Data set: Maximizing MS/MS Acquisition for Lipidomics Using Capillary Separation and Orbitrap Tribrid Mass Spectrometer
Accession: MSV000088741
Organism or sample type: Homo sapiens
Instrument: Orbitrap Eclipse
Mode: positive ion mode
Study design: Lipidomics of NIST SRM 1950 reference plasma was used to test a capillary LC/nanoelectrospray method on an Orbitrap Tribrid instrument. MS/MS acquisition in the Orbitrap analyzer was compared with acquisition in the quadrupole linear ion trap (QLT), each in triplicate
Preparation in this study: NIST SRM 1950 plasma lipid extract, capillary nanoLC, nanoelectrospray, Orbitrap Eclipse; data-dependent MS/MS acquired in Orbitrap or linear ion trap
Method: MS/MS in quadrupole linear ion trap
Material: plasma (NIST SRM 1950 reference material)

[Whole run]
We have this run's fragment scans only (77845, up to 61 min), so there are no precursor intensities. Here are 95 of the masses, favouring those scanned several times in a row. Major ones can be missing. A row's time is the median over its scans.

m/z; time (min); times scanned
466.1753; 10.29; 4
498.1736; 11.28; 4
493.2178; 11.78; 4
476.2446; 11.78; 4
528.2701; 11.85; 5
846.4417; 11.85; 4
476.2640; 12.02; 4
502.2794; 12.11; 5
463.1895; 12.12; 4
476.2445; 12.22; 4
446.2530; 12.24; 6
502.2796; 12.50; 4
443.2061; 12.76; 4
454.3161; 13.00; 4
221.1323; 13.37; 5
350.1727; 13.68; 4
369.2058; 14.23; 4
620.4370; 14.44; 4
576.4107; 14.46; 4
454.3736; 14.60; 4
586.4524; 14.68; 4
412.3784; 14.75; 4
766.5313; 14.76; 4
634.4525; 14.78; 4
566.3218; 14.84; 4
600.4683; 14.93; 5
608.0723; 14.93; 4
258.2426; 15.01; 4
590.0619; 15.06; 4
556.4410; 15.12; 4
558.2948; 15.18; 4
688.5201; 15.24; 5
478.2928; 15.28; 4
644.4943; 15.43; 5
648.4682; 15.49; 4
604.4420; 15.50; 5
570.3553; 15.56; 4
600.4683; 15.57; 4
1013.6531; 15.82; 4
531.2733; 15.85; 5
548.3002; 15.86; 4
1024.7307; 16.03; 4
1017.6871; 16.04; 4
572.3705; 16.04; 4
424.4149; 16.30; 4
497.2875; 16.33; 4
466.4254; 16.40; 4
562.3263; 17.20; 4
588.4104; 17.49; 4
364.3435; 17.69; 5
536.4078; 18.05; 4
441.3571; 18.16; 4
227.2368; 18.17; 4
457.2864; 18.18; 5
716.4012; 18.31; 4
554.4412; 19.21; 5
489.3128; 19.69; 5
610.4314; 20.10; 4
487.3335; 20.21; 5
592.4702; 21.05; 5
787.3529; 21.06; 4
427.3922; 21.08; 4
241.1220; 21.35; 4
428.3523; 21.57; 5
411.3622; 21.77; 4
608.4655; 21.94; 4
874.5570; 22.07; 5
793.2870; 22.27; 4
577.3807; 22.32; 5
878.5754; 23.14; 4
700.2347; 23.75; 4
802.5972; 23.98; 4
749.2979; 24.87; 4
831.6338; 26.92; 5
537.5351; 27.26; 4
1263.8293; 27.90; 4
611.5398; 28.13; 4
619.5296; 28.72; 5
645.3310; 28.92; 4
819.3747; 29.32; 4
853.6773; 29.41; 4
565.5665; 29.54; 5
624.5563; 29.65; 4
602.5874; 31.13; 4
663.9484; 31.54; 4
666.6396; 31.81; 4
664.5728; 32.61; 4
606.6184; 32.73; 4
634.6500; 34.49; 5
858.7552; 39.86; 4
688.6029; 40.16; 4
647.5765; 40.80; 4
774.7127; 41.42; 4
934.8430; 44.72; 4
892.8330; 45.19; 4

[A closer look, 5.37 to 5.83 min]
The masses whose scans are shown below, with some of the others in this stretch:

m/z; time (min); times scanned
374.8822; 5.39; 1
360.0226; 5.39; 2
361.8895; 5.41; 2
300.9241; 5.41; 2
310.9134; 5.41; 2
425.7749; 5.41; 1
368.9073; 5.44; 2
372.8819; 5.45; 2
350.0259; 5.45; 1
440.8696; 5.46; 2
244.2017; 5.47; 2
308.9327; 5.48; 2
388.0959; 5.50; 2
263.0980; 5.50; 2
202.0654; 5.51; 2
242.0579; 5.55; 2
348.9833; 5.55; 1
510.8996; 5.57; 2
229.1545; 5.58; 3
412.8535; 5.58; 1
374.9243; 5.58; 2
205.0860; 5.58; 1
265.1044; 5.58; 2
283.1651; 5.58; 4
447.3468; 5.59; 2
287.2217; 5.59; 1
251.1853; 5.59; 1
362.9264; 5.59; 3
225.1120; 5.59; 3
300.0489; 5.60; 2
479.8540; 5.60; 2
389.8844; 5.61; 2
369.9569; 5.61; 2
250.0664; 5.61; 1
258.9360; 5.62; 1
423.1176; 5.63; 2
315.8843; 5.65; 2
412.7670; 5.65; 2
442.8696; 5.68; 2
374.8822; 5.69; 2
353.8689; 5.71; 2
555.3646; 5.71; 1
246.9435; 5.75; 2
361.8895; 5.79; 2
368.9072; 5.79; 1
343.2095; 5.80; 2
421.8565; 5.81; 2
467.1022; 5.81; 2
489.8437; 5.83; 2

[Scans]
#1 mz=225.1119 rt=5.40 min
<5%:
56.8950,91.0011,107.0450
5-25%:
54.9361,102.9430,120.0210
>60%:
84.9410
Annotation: The ion is C12H17O4+. This scan alone may not settle the call. Much of the strong signal is not assigned to this ion.

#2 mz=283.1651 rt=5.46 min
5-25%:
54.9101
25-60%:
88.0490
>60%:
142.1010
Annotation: Ion formula probably C14H23N2O4+. This scan alone may not settle the call. Much of the strong signal is not assigned to this ion.

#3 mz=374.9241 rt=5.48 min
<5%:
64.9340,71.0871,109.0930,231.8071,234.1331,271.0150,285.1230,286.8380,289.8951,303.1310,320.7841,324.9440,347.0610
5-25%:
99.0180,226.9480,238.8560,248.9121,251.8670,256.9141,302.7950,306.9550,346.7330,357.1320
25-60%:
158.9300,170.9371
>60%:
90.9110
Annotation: Reads as inorganic or metal-containing ion. Estimated probability 0.65.

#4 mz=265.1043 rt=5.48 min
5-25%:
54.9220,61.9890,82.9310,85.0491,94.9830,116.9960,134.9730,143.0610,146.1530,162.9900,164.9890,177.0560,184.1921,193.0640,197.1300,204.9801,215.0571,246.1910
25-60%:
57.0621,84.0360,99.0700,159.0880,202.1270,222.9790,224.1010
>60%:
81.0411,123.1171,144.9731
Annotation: No confident formula. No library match.

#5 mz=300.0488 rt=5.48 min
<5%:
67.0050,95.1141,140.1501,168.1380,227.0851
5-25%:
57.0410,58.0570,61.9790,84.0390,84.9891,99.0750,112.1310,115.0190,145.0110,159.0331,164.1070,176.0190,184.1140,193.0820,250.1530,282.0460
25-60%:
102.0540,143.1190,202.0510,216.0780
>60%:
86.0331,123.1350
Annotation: No confident formula. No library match.

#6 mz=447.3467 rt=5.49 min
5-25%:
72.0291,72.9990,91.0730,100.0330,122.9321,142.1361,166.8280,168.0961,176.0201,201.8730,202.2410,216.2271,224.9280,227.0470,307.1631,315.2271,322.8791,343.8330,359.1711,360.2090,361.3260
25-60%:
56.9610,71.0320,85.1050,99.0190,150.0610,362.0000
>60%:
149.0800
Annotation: The ion is C28H47O4+. Much of the strong signal is not assigned to this ion.

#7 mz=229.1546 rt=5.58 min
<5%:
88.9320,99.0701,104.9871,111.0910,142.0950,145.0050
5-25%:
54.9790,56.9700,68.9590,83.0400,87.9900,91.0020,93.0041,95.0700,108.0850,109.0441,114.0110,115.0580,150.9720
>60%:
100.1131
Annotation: Ion formula probably C11H21N2O3+. This scan alone may not settle the call.

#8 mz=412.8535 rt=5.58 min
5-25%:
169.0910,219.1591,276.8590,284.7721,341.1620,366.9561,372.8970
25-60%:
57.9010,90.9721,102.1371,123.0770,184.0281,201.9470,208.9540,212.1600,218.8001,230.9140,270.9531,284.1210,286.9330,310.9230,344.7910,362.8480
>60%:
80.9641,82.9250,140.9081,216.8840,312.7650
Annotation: Reads as inorganic or metal-containing ion. Estimated probability 0.65.

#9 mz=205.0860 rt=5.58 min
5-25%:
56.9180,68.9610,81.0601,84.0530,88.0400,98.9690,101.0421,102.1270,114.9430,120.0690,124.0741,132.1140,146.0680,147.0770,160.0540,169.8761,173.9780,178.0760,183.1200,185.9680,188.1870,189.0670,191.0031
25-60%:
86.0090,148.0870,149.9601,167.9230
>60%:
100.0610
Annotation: No confident formula. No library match.

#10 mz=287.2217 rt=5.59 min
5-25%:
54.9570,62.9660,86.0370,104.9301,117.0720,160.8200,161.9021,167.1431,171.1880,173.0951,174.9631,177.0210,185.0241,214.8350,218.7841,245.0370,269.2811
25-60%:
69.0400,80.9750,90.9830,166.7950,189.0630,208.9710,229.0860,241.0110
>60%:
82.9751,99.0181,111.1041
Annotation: No confident formula. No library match.

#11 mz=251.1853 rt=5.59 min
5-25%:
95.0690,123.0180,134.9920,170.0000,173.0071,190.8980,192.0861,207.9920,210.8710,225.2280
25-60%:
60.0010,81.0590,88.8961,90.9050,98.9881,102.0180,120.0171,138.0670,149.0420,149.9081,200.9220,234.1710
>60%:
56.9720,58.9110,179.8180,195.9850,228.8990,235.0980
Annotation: No confident formula. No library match.

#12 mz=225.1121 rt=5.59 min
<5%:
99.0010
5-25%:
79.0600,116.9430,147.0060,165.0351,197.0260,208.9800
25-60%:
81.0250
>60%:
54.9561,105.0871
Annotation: The ion is C12H17O4+. This scan alone may not settle the call.

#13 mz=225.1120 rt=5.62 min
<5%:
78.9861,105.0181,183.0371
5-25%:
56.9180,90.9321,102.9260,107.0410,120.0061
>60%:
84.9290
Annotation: The ion is C12H17O4+. This scan alone may not settle the call. Much of the strong signal is not assigned to this ion.

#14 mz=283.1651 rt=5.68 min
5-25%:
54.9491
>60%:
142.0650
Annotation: Ion formula probably C14H23N2O4+. This scan alone may not settle the call. Estimated probability 0.73.
Annotated peaks:
142.0650: C10H8N+
Ranked candidates for C7H11NO2 [2M+H]+:
0.24 1-morpholin-4-ylprop-2-en-1-one, C=CC(=O)N1CCOCC1
0.76 something else

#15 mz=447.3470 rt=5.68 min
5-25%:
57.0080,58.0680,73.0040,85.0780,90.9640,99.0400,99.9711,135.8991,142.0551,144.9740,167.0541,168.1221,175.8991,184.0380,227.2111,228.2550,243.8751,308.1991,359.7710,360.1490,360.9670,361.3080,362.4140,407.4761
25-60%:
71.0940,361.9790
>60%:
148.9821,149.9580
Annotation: Ion formula probably C28H47O4+. Much of the strong signal is not assigned to this ion.

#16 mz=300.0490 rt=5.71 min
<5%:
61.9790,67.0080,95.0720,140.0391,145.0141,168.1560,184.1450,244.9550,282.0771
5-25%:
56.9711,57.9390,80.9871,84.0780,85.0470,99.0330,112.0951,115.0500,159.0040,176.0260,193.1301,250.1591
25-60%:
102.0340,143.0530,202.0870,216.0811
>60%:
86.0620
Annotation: No confident formula. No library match.

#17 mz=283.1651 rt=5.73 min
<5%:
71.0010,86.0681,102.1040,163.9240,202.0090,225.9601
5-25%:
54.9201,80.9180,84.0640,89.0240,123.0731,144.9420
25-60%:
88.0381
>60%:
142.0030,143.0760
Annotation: Ion formula probably C14H23N2O4+. This scan alone may not settle the call. Much of the strong signal is not assigned to this ion.

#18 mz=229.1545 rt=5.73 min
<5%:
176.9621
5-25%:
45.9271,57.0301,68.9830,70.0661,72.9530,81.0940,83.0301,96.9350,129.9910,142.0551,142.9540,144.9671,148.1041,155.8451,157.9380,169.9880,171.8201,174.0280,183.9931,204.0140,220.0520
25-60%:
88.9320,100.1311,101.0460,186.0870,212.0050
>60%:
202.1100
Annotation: Ion formula probably C11H21N2O3+. This scan alone may not settle the call. Much of the strong signal is not assigned to this ion.

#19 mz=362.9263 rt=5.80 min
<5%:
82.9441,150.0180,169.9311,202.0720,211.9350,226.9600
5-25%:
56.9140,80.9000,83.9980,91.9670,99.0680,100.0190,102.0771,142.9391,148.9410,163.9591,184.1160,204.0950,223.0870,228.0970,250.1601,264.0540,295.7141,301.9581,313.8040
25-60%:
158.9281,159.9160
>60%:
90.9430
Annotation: Reads as salt cluster ion. This scan alone may not settle the call. Estimated probability 0.93.

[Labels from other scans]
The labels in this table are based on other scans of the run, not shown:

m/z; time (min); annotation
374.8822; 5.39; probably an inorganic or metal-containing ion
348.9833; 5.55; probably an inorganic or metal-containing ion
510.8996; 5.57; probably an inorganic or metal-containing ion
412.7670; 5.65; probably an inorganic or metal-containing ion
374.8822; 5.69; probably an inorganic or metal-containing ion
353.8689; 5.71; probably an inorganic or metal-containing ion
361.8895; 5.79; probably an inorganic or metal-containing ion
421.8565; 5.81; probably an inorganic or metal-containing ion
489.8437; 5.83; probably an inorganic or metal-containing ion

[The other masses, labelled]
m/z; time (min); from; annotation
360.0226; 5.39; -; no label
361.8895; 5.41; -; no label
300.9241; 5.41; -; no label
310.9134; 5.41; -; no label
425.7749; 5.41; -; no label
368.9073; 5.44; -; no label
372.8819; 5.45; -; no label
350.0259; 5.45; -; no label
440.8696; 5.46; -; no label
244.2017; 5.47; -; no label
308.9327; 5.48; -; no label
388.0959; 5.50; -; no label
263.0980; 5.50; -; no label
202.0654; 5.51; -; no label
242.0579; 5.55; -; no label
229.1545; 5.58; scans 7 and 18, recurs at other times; tentatively C11H21N2O3+ (perhaps background, or a peak's tail)
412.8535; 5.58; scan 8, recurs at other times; probably an inorganic or metal-containing ion (perhaps background, or a peak's tail)
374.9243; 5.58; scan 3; probably an inorganic or metal-containing ion
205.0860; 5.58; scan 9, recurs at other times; no label (perhaps background, or a peak's tail)
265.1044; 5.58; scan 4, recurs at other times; no label (perhaps background, or a peak's tail)
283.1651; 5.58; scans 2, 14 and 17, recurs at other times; tentatively C14H23N2O4+ (the spectrum may be mixed) (perhaps background, or a peak's tail)
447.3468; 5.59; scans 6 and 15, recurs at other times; probably C28H47O4+ (the spectrum may be mixed) (perhaps background, or a peak's tail)
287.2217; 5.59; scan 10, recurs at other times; no label (perhaps background, or a peak's tail)
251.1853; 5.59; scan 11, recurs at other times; no label (perhaps background, or a peak's tail)
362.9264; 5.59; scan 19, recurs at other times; probably a salt cluster ion (perhaps background, or a peak's tail)
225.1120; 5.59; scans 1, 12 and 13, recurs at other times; probably C12H17O4+ (the spectrum may be mixed) (perhaps background, or a peak's tail)
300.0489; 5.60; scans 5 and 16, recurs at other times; no label (perhaps background, or a peak's tail)
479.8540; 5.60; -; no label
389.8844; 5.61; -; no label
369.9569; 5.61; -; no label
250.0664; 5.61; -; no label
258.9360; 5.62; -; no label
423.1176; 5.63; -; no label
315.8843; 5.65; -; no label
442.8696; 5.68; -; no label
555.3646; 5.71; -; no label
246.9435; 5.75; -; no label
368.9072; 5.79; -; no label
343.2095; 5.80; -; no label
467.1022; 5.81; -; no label